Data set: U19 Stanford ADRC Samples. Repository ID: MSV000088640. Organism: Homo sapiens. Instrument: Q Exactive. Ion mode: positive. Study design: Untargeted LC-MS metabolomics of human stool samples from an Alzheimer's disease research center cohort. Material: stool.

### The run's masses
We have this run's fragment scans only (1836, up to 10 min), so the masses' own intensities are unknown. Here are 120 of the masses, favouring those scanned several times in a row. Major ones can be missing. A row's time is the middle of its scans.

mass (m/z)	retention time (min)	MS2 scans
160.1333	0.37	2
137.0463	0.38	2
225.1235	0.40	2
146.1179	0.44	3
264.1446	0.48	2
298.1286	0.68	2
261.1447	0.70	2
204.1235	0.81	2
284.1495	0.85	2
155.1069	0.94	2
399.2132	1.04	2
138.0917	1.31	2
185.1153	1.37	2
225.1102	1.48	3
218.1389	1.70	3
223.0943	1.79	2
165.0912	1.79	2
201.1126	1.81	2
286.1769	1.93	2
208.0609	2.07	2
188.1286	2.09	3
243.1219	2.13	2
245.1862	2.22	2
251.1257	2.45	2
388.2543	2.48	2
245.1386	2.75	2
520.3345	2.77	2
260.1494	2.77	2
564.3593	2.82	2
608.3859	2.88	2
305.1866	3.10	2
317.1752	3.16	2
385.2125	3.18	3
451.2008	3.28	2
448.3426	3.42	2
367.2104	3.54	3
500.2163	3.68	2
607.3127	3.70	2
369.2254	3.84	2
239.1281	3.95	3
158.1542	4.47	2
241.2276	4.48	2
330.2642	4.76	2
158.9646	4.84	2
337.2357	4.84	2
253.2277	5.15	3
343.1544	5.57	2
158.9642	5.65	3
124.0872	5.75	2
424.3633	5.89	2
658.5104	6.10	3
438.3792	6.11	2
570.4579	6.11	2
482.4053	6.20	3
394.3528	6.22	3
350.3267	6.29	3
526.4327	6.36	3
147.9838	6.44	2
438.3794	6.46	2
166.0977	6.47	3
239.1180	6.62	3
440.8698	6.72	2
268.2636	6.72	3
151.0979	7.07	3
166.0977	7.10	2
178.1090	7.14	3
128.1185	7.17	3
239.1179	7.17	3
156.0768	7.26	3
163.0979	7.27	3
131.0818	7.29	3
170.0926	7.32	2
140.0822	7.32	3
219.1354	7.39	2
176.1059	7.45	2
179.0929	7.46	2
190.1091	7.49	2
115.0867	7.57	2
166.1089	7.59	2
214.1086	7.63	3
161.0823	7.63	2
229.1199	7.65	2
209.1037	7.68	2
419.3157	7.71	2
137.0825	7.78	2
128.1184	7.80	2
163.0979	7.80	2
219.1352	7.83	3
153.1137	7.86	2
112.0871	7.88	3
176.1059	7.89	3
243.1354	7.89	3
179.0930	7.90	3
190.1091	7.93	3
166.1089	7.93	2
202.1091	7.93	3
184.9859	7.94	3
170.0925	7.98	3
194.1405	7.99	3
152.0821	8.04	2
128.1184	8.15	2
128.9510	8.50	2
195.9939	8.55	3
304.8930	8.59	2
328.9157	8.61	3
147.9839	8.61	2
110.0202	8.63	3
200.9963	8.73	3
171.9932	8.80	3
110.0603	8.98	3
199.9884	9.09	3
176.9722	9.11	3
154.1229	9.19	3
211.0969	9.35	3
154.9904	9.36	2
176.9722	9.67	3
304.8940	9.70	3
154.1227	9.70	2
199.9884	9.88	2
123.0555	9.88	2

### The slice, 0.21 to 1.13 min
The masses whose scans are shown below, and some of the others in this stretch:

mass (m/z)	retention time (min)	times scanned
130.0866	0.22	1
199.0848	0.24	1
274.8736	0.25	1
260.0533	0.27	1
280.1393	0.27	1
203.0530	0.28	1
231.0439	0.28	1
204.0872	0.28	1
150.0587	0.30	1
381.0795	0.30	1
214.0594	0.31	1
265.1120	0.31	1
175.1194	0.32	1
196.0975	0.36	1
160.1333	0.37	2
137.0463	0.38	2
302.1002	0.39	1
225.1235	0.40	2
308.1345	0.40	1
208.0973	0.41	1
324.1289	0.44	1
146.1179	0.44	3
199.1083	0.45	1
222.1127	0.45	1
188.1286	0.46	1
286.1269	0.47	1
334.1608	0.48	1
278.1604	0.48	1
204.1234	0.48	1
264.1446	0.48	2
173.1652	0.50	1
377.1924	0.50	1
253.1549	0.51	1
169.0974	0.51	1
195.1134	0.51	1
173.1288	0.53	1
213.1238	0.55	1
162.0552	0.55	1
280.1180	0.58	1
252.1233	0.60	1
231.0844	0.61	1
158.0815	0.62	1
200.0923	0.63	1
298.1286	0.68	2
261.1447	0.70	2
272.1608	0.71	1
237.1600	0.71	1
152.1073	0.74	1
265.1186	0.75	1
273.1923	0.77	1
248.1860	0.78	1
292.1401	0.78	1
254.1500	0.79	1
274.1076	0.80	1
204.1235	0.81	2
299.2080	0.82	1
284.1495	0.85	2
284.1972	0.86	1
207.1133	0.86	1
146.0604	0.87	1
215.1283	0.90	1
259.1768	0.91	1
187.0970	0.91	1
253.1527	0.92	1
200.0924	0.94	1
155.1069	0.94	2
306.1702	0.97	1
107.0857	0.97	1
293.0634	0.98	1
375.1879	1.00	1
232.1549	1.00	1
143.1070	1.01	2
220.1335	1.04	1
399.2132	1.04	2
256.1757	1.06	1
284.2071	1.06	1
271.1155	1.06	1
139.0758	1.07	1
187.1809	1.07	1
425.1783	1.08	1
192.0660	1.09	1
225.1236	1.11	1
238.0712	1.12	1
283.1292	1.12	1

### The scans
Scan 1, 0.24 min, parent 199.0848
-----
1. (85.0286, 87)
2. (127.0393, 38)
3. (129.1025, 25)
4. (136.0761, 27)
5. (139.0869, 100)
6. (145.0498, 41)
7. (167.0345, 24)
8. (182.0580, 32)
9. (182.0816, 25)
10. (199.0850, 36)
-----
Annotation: Losses from the precursor: NH3 to 182.0580. Small ions: 136.0761 C8H10NO+, 127.0393 C6H7O3+. Possible markers: 136.0761 (tyrosine immonium).

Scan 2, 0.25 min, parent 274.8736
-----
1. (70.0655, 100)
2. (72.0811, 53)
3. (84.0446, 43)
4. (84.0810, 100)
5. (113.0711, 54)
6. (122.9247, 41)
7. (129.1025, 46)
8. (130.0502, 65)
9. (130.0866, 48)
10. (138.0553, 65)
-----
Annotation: Small ions: 72.0811 C4H10N+, 70.0655 C4H8N+. Possible markers: 70.0655 (proline immonium).

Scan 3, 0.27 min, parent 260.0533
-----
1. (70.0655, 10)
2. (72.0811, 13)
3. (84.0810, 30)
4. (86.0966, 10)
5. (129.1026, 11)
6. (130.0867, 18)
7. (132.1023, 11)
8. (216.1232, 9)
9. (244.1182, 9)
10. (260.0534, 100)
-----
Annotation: Tentative composition C6H15NO8P+. This scan alone may not settle the call. Estimated probability 0.82.
Fragment ions:
  260.0534: C6H15NO8P+ precursor
  130.0867: C6H12NO2+ loss of H3O6P
  86.0966: C5H12N+ loss of CH3O8P
  84.0810: C5H10N+ loss of CH5O8P
  72.0811: C4H10N+ loss of C2H5O8P
  70.0655: C4H8N+ loss of C2H7O8P

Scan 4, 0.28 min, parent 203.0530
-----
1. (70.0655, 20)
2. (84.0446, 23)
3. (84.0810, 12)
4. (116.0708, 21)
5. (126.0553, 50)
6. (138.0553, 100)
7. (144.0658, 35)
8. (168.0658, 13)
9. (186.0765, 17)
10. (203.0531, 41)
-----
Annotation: Small ions: 138.0553 C7H8NO2+, 126.0553 C6H8NO2+, 84.0446 C4H6NO+. Possible markers: 84.0446 (glutamate or glutamine fragment).

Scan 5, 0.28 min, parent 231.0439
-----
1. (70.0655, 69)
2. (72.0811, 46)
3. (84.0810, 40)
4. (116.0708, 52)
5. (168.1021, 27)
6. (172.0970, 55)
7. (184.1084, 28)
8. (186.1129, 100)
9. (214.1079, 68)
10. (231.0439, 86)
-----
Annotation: Small ions: 116.0708 C5H10NO2+, 84.0810 C5H10N+, 72.0811 C4H10N+, 70.0655 C4H8N+. Possible markers: 84.0810 (lysine or pipecolate immonium), 70.0655 (proline immonium).

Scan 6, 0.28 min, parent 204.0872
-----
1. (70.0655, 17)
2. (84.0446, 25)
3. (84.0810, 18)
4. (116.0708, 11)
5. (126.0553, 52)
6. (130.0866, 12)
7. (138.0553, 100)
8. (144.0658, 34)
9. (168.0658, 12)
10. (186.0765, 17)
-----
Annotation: Likely N-acetylglucosamine, CC(=O)NC1C(O)OC(CO)C(O)C1O or a close isomer (C8H15NO6, [M+H-H2O]+). Estimated probability 0.76. Likely class: Organooxygen compounds.
Ranked candidates for C8H15NO6 [M+H-H2O]+:
  N-acetylglucosamine, CC(=O)NC1C(O)OC(CO)C(O)C1O 44%
  N-Acetyl-D-Mannosamine, CC(=O)NC(C=O)C(O)C(O)C(O)CO 5%
  CC(=O)NC1C(O)C(O)OC(CO)C1O 4%
  other 47%
Fragment ions:
  186.0765: C8H12NO4+ loss of H2O
  168.0658: C8H10NO3+ loss of 2 H2O
  144.0658: C6H10NO3+ loss of C2H4O2
  138.0553: C7H8NO2+
  130.0866: C6H12NO2+ loss of C2H2O3
  126.0553: C6H8NO2+ loss of C2H6O3
  116.0708: C5H10NO2+ loss of C3H4O3
  84.0810: C5H10N+ loss of C3H4O5
  84.0446: C4H6NO+ loss of C4H8O4
  70.0655: C4H8N+ loss of C4H6O5

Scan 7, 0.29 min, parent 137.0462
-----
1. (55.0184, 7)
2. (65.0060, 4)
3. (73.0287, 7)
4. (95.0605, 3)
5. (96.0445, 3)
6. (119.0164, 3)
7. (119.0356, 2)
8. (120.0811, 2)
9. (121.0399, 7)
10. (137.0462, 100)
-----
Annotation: Composition C5H5N4O+; not identified further.

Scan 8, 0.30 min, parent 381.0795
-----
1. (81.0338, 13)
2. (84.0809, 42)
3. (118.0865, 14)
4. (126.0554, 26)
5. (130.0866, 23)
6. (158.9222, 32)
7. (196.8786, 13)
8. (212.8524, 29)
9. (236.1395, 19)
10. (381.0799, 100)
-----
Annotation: Small ions: 130.0866 C6H12NO2+, 126.0554 C6H8NO2+, 118.0865 C5H12NO2+, 84.0809 C5H10N+, 81.0338 C5H5O+. Possible markers: 84.0809 (lysine or pipecolate immonium).

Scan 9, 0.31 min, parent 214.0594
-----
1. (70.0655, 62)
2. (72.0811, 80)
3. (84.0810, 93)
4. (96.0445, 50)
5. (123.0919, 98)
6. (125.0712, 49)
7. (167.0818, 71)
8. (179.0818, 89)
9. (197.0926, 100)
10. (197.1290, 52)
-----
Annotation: Tentative composition C6H13KN3O3+. This scan alone may not settle the call.

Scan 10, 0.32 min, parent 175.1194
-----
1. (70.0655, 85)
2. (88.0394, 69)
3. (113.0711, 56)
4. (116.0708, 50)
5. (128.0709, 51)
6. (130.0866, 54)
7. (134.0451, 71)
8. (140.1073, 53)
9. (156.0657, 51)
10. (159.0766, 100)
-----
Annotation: Composition C6H15N4O2+; not identified further.

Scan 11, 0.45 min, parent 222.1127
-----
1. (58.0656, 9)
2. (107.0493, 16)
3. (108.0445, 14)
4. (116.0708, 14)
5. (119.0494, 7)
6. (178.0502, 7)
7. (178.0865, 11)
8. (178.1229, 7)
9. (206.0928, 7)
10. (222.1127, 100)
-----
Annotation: C12H16NO3+; most likely C12H15NO3 as [M+H]+. No structure assigned. Estimated probability 0.90.
Fragment ions:
  222.1127: C12H16NO3+ precursor
  178.1229: C11H16NO+ loss of CO2
  178.0865: C10H12NO2+ loss of C2H4O
  178.0502: C9H8NO3+ loss of C3H8
  119.0494: C8H7O+ loss of C4H9NO2
  116.0708: C5H10NO2+ loss of C7H6O
  108.0445: C6H6NO+ loss of C6H10O2
  107.0493: C7H7O+ loss of C5H9NO2
  58.0656: C3H8N+ loss of C9H8O3

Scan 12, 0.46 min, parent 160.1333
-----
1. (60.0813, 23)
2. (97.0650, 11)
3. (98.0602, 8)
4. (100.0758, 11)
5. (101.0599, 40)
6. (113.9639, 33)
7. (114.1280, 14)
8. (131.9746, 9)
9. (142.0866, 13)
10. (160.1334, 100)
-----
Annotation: Composition C8H18NO2+; not identified further. Estimated probability 0.99.
Fragment ions:
  160.1334: C8H18NO2+ precursor
  114.1280: C7H16N+ loss of CH2O2
  101.0599: C5H9O2+ loss of C3H9N
  100.0758: C5H10NO+ loss of C3H8O
  98.0602: C5H8NO+
  97.0650: C6H9O+
  60.0813: C3H10N+ loss of C5H8O2

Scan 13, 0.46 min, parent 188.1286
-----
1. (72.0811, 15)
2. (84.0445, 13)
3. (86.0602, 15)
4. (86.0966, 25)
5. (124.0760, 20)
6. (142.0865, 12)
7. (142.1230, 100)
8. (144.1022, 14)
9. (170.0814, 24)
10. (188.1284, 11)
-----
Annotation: C9H18NO3+; most likely C9H17NO3 as [M+H]+. No structure assigned. Estimated probability 0.94.
Fragment ions:
  188.1284: C9H18NO3+ precursor
  144.1022: C7H14NO2+ loss of C2H4O
  142.1230: C8H16NO+ loss of CH2O2
  142.0865: C7H12NO2+ loss of C2H6O
  124.0760: C7H10NO+
  86.0966: C5H12N+ loss of C4H6O3
  86.0602: C4H8NO+ loss of C5H10O2
  84.0445: C4H6NO+ loss of C5H12O2
  72.0811: C4H10N+ loss of C5H8O3

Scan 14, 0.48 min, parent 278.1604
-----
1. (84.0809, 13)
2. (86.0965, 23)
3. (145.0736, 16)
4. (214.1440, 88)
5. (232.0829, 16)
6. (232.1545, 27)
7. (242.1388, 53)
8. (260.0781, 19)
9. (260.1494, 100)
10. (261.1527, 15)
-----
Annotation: C12H24NO6+; most likely C12H23NO6 as [M+H]+. No structure assigned. Estimated probability 0.94.
Fragment ions:
  260.1494: C12H22NO5+ loss of H2O
  242.1388: C12H20NO4+ loss of 2 H2O
  232.1545: C11H22NO4+ loss of CH2O2
  214.1440: C11H20NO3+ loss of CH2O2 + H2O
  86.0965: C5H12N+ loss of C7H12O6
  84.0809: C5H10N+ loss of C7H14O6

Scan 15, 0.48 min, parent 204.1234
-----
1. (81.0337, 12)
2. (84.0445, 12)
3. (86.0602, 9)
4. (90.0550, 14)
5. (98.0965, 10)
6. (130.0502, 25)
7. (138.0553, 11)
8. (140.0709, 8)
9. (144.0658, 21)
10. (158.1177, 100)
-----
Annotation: Composition C9H18NO4+; not identified further. Estimated probability 1.00. Likely class: Carboxylic acids and derivatives.
Fragment ions:
  158.1177: C8H16NO2+ loss of CH2O2
  144.0658: C6H10NO3+ loss of C3H8O
  140.0709: C7H10NO2+
  138.0553: C7H8NO2+
  130.0502: C5H8NO3+ loss of C4H10O
  98.0965: C6H12N+ loss of C3H6O4
  90.0550: C3H8NO2+ loss of C6H10O2
  86.0602: C4H8NO+ loss of C5H10O3
  84.0445: C4H6NO+ loss of C5H12O3
  81.0337: C5H5O+

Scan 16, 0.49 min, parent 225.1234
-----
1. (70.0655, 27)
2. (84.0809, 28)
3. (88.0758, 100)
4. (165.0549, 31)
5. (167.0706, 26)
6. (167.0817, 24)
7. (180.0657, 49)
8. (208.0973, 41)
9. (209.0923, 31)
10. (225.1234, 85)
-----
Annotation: C11H17N2O3+; most likely C11H16N2O3 as [M+H]+. No structure assigned. Estimated probability 0.78.
Fragment ions:
  225.1234: C11H17N2O3+ precursor
  209.0923: C10H13N2O3+ loss of CH4
  208.0973: C11H14NO3+ loss of NH3
  180.0657: C9H10NO3+ loss of C2H7N
  167.0817: C8H11N2O2+ loss of C3H6O
  167.0706: C9H11O3+ loss of C2H6N2
  165.0549: C9H9O3+ loss of C2H8N2
  88.0758: C4H10NO+ loss of C7H7NO2
  84.0809: C5H10N+ loss of C6H7NO3
  70.0655: C4H8N+ loss of C7H9NO3

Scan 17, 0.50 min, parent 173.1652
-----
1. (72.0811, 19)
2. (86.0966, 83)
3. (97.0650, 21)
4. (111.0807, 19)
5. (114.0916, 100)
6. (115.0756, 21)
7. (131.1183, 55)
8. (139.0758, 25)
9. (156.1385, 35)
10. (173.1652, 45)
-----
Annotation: C9H21N2O+; most likely C9H20N2O as [M+H]+. No structure assigned. Estimated probability 0.94. Likely class: Carboximidic acids and derivatives.
Ranked candidates for C9H20N2O [M+H]+:
  N-(5-aminopentyl)butanamide, CCCC(=O)NCCCCCN (in silico) 10%
  N-(5-aminopentyl)-2-methylpropanamide, CC(C)C(=O)NCCCCCN 9%
  other 81%
Fragment ions:
  173.1652: C9H21N2O+ precursor
  156.1385: C9H18NO+ loss of NH3
  131.1183: C6H15N2O+ loss of C3H6
  114.0916: C6H12NO+ loss of C3H9N
  86.0966: C5H12N+ loss of C4H9NO
  72.0811: C4H10N+ loss of C5H11NO

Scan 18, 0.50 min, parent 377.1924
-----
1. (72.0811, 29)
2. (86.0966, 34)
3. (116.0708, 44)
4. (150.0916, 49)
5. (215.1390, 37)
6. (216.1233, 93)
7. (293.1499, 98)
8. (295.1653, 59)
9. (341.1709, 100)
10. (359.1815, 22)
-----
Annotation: C16H29N2O8+; most likely C16H28N2O8 as [M+H]+. No structure assigned. Estimated probability 0.95. Likely class: Carboxylic acids and derivatives.
Fragment ions:
  359.1815: C16H27N2O7+ loss of H2O
  341.1709: C16H25N2O6+ loss of 2 H2O
  295.1653: C15H23N2O4+
  293.1499: C15H21N2O4+
  216.1233: C10H18NO4+ loss of C6H11NO4
  215.1390: C10H19N2O3+ loss of C6H10O5
  150.0916: C9H12NO+
  116.0708: C5H10NO2+
  86.0966: C5H12N+
  72.0811: C4H10N+

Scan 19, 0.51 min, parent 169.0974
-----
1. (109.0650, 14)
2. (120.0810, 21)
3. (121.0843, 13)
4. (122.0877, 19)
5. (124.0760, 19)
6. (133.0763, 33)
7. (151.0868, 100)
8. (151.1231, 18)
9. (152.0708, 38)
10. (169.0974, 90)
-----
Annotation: Composition C8H13N2O2+; not identified further. Estimated probability 1.00.
Fragment ions:
  169.0974: C8H13N2O2+ precursor
  152.0708: C8H10NO2+ loss of NH3
  151.0868: C8H11N2O+ loss of H2O
  133.0763: C8H9N2+ loss of 2 H2O
  124.0760: C7H10NO+ loss of CH3NO
  109.0650: C7H9O+ loss of CH4N2O

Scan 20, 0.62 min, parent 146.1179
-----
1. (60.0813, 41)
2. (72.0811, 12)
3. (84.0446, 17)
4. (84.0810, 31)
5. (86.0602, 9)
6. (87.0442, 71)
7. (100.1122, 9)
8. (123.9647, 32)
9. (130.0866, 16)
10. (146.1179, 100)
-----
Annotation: Composition C7H16NO2+; not identified further. Estimated probability 1.00.
Fragment ions:
  146.1179: C7H16NO2+ precursor
  130.0866: C6H12NO2+ loss of CH4
  100.1122: C6H14N+ loss of CH2O2
  87.0442: C4H7O2+ loss of C3H9N
  86.0602: C4H8NO+ loss of C3H8O
  84.0810: C5H10N+ loss of C2H6O2
  84.0446: C4H6NO+
  72.0811: C4H10N+ loss of C3H6O2
  60.0813: C3H10N+ loss of C4H6O2

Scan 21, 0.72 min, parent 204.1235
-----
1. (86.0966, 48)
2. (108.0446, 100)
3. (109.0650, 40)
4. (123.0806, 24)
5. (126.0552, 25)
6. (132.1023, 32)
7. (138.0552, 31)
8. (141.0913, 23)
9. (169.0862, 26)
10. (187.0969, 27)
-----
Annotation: Composition C9H18NO4+; not identified further. Estimated probability 0.99.
Fragment ions:
  187.0969: C9H15O4+ loss of NH3
  169.0862: C9H13O3+ loss of H2O + NH3
  141.0913: C8H13O2+ loss of CH5NO2
  138.0552: C7H8NO2+
  132.1023: C6H14NO2+ loss of C3H4O2
  126.0552: C6H8NO2+
  123.0806: C8H11O+
  109.0650: C7H9O+
  108.0446: C6H6NO+
  86.0966: C5H12N+ loss of C4H6O4

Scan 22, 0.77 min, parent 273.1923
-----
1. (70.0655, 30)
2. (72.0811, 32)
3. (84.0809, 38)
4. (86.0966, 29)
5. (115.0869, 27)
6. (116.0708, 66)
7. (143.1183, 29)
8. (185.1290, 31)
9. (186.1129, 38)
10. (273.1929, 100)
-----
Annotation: C12H25N4O3+; most likely C12H24N4O3 as [M+H]+. No structure assigned. Estimated probability 0.77. Likely class: Carboxylic acids and derivatives.
Ranked candidates for C12H24N4O3 [M+H]+:
  CCCC(=O)NC(CCCNC(=NC)NC)C(=O)O 48%
  other 52%
Fragment ions:
  273.1929: C12H25N4O3+ precursor
  186.1129: C9H16NO3+ loss of C3H9N3
  185.1290: C9H17N2O2+ loss of C3H8N2O
  143.1183: C7H15N2O+ loss of C5H10N2O2
  116.0708: C5H10NO2+ loss of C7H15N3O
  115.0869: C5H11N2O+ loss of C7H14N2O2
  86.0966: C5H12N+ loss of C7H13N3O3
  84.0809: C5H10N+ loss of C7H15N3O3
  72.0811: C4H10N+
  70.0655: C4H8N+

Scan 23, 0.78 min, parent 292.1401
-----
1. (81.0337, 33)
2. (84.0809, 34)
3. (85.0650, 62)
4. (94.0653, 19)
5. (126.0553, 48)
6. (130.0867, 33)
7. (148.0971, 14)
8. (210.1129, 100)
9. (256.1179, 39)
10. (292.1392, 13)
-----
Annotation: C12H22NO7+; most likely C12H21NO7 as [M+H]+. No structure assigned. Estimated probability 0.90.
Fragment ions:
  292.1392: C12H22NO7+ precursor
  256.1179: C12H18NO5+ loss of 2 H2O
  210.1129: C11H16NO3+
  148.0971: C6H14NO3+ loss of C6H8O4
  130.0867: C6H12NO2+ loss of C6H10O5
  126.0553: C6H8NO2+ loss of C6H14O5
  94.0653: C6H8N+ loss of C6H14O7
  85.0650: C5H9O+
  84.0809: C5H10N+
  81.0337: C5H5O+

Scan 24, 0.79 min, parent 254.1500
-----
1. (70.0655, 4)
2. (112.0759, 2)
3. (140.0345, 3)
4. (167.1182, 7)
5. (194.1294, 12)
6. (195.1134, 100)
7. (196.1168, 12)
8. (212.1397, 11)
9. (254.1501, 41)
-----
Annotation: Composition C12H20N3O3+; not identified further. Estimated probability 0.99. Likely class: Carboxylic acids and derivatives.
Fragment ions:
  254.1501: C12H20N3O3+ precursor
  212.1397: C10H18N3O2+ loss of C2H2O
  195.1134: C10H15N2O2+ loss of C2H5NO
  194.1294: C10H16N3O+ loss of C2H4O2
  167.1182: C9H15N2O+ loss of C3H5NO2

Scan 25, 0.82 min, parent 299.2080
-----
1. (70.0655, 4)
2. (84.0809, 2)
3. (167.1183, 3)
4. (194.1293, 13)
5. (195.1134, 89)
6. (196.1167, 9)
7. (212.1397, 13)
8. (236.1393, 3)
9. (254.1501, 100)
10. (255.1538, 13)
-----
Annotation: Tentative composition C14H27N4O3+. Estimated probability 0.70.
Fragment ions:
  254.1501: C12H20N3O3+ loss of C2H7N
  212.1397: C10H18N3O2+ loss of C4H9NO
  195.1134: C10H15N2O2+ loss of C4H12N2O
  194.1293: C10H16N3O+ loss of C4H11NO2

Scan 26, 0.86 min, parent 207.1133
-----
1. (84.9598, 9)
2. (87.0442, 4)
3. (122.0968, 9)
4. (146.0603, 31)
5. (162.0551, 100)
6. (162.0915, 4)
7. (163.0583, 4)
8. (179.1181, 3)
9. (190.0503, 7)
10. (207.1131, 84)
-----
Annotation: Tentative composition C11H15N2O2+. Estimated probability 0.68.
Fragment ions:
  207.1131: C11H15N2O2+ precursor
  162.0915: C10H12NO+ loss of CH3NO
  162.0551: C9H8NO2+ loss of C2H7N
  146.0603: C9H8NO+ loss of C2H7NO
  122.0968: C8H12N+ loss of C3H3NO2

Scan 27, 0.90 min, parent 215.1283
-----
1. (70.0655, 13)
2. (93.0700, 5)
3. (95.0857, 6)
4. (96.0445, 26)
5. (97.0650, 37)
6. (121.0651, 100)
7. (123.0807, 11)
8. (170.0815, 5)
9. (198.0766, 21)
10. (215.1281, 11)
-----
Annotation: Small ions: 123.0807 C8H11O+, 97.0650 C6H9O+, 95.0857 C7H11+, 93.0700 C7H9+, 70.0655 C4H8N+.

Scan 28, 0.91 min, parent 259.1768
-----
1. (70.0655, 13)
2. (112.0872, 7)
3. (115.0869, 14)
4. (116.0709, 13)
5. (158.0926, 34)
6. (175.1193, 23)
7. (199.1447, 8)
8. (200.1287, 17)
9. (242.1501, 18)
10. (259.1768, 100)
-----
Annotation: Level 2: Arg-C5:0 | C11H22N4O3 | [M+H]+ | CCCCC(=O)NC(CCCNC(=N)N)C(=O)O.
Fragment ions:
  259.1768: C11H23N4O3+ precursor
  242.1501: C11H20N3O3+ loss of NH3
  200.1287: C10H18NO3+ from *CCCC(NC(=O)CCCC)C(=O)O
  199.1447: C10H19N2O2+ loss of CH4N2O
  175.1193: C6H15N4O2+ from *NC(CCCNC(=N)N)C(=O)O
  158.0926: C6H12N3O2+ from *C(CCCNC(=N)N)C(=O)O
  116.0709: C5H10NO2+ loss of C6H13N3O
  115.0869: C5H11N2O+ loss of C6H12N2O2
  112.0872: C5H10N3+ loss of C6H13NO3
  70.0655: C4H8N+ loss of C7H15N3O3

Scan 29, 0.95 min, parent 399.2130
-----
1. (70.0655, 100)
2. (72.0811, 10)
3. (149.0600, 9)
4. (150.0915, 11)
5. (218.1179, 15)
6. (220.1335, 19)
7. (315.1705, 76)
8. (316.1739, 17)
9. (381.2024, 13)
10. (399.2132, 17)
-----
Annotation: Tentative composition C19H31N2O7+. Estimated probability 0.54.
Fragment ions:
  399.2132: C19H31N2O7+ precursor
  381.2024: C19H29N2O6+ loss of H2O
  315.1705: C18H23N2O3+
  220.1335: C13H18NO2+ loss of C6H13NO5
  218.1179: C13H16NO2+ loss of C6H15NO5
  150.0915: C9H12NO+
  149.0600: C9H9O2+
  72.0811: C4H10N+
  70.0655: C4H8N+

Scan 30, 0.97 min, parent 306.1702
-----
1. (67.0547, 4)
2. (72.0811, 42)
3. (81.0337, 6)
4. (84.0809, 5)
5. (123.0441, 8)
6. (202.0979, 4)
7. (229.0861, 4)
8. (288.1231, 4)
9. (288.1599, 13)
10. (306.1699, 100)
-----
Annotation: Tentative composition C17H24NO4+. Estimated probability 0.68.
Fragment ions:
  306.1699: C17H24NO4+ precursor
  288.1599: C17H22NO3+ loss of H2O
  229.0861: C14H13O3+
  123.0441: C7H7O2+ loss of C10H17NO2
  84.0809: C5H10N+
  81.0337: C5H5O+
  72.0811: C4H10N+
  67.0547: C5H7+

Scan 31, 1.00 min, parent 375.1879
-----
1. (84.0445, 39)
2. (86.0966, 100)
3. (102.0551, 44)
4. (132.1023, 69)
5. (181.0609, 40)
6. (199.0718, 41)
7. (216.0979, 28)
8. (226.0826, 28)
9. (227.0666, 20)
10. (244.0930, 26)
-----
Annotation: C15H27N4O7+; most likely C15H26N4O7 as [M+H]+. No structure assigned. Estimated probability 0.96.
Ranked candidates for C15H26N4O7 [M+H]+:
  Asn-Glu-Ile, CCC(C)C(NC(=O)C(CCC(=O)O)NC(=O)C(N)CC(N)=O)C(=O)O 9%
  Asn-Glu-Leu, CC(C)CC(NC(=O)C(CCC(=O)O)NC(=O)C(N)CC(N)=O)C(=O)O 6%
  other 85%
Fragment ions:
  244.0930: C9H14N3O5+ loss of C6H13NO2
  227.0666: C9H11N2O5+ loss of C6H16N2O2
  226.0826: C9H12N3O4+ loss of C6H15NO3
  216.0979: C8H14N3O4+ loss of C7H13NO3
  199.0718: C8H11N2O4+ loss of C7H16N2O3
  181.0609: C8H9N2O3+ loss of C7H18N2O4
  132.1023: C6H14NO2+
  102.0551: C4H8NO2+
  86.0966: C5H12N+
  84.0445: C4H6NO+

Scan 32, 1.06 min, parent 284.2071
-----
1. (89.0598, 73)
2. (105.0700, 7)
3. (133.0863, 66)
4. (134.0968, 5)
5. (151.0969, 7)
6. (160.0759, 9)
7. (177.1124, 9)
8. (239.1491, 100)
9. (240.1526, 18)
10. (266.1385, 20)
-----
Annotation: [M+NH4]+ of C12H26O6; best candidate, uncertain: 3,6,9,12,15-Pentaoxaheptadecan-1-ol, CCOCCOCCOCCOCCOCCO. Estimated probability 0.52. Likely class: Organooxygen compounds.
Ranked candidates for C12H26O6 [M+NH4]+:
  3,6,9,12,15-Pentaoxaheptadecan-1-ol, CCOCCOCCOCCOCCOCCO 52%
  other 48%
Fragment ions:
  239.1491: C10H23O6+ loss of C2H7N
  151.0969: C6H15O4+ loss of C6H15NO2
  133.0863: C6H13O3+
  105.0700: C8H9+
  89.0598: C4H9O2+

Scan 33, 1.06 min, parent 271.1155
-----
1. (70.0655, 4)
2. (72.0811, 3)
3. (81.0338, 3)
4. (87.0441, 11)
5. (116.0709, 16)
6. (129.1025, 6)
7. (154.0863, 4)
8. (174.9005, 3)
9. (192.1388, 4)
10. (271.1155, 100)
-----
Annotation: Small ions: 154.0863 C8H12NO2+, 129.1025 C6H13N2O+, 116.0709 C5H10NO2+, 87.0441 C4H7O2+, 81.0338 C5H5O+, 72.0811 C4H10N+, 70.0655 C4H8N+. Possible markers: 70.0655 (proline immonium). Tentative formulas, best first: C9H15N6O4+, score 0.11.

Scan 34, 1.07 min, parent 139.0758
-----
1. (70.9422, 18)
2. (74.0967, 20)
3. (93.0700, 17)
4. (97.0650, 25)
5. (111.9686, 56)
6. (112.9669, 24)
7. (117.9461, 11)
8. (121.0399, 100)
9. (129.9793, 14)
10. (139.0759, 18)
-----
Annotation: Composition C8H11O2+; not identified further. This scan alone may not settle the call. Some main peaks are unassigned, so the spectrum may be mixed.

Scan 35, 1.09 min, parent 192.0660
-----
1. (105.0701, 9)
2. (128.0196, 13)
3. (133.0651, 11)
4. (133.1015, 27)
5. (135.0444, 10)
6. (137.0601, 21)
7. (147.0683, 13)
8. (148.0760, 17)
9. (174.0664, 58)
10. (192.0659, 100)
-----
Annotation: Tentative composition C10H10NO3+. May be an in-source fragment.

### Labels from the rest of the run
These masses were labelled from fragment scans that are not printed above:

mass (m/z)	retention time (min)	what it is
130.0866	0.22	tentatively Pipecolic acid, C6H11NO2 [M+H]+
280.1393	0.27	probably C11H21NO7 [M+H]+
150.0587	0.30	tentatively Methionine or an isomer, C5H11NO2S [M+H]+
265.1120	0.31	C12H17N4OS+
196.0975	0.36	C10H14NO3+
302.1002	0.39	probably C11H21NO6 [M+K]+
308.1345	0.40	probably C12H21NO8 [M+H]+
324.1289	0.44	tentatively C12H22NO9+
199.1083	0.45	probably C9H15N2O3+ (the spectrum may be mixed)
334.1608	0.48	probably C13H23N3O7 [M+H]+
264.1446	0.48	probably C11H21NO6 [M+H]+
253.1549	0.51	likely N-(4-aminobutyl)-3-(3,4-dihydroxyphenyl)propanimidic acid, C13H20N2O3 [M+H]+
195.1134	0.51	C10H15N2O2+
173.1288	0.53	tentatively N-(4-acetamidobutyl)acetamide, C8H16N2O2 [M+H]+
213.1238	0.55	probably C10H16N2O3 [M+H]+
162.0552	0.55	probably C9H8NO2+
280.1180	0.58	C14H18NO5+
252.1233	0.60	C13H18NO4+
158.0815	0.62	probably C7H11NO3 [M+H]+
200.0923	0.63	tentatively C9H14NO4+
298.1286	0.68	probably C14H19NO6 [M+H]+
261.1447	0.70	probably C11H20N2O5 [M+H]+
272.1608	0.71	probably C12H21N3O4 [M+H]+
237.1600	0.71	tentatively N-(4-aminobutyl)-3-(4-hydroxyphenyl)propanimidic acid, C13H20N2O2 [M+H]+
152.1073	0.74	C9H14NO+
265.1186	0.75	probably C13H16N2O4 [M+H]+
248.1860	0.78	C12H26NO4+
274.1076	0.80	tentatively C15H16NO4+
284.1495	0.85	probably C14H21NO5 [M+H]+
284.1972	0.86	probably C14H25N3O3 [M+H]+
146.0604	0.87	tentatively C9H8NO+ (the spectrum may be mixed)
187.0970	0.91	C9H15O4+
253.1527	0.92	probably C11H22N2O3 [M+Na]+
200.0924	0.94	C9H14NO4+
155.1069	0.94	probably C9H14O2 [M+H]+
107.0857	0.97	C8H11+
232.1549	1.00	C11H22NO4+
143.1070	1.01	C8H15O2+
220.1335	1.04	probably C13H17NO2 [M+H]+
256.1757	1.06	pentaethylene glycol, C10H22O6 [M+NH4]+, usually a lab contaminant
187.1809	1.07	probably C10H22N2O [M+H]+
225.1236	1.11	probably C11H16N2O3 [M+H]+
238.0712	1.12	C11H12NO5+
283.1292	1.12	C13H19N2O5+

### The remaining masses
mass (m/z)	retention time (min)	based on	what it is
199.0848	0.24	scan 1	not assigned
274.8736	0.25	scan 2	not assigned
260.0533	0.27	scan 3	tentatively C6H15NO8P+
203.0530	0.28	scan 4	not assigned
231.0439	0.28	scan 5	not assigned
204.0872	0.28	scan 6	likely N-acetylglucosamine or an isomer, C8H15NO6 [M+H-H2O]+
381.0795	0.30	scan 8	not assigned
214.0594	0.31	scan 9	tentatively C6H13KN3O3+
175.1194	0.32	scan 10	probably C6H15N4O2+
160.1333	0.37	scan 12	C8H18NO2+
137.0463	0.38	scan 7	probably C5H5N4O+
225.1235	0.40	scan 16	probably C11H16N2O3 [M+H]+
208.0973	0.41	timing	probably [M+H-NH3]+ of the molecule that gives 225.1235 (C11H16N2O3)
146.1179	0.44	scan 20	C7H16NO2+
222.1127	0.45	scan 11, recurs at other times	probably C12H15NO3 [M+H]+ (perhaps background, or a peak's tail)
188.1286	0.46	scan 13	probably C9H17NO3 [M+H]+
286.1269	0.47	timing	probably [M+Na]+ of the molecule that gives 264.1446 (C11H21NO6)
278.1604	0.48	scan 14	probably C12H23NO6 [M+H]+
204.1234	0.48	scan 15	C9H18NO4+
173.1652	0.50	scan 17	probably C9H20N2O [M+H]+
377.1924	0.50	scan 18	probably C16H28N2O8 [M+H]+
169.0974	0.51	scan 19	C8H13N2O2+
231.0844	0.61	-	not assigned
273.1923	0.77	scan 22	probably C12H24N4O3 [M+H]+
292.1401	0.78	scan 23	probably C12H21NO7 [M+H]+
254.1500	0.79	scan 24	C12H20N3O3+
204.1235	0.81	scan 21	C9H18NO4+
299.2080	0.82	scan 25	tentatively C14H27N4O3+
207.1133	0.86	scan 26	tentatively C11H15N2O2+
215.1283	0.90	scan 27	not assigned
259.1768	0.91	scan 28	putatively Arg-C5:0, C11H22N4O3 [M+H]+
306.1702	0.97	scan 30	tentatively C17H24NO4+
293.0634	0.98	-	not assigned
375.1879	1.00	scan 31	probably C15H26N4O7 [M+H]+
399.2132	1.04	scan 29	tentatively C19H31N2O7+
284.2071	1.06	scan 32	tentatively 3,6,9,12,15-Pentaoxaheptadecan-1-ol, C12H26O6 [M+NH4]+, usually a lab contaminant
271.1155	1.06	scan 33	not assigned
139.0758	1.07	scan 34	probably C8H11O2+ (the spectrum may be mixed)
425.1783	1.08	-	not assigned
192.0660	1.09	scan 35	tentatively C10H10NO3+

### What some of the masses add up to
- At 0.40 min, 2 masses probably come from one molecule, C11H16N2O3: 225.1235 [M+H]+ and 208.0973 [M+H-NH3]+.
- At 0.48 min, 2 masses probably come from one molecule, C11H21NO6: 264.1446 [M+H]+ and 286.1269 [M+Na]+.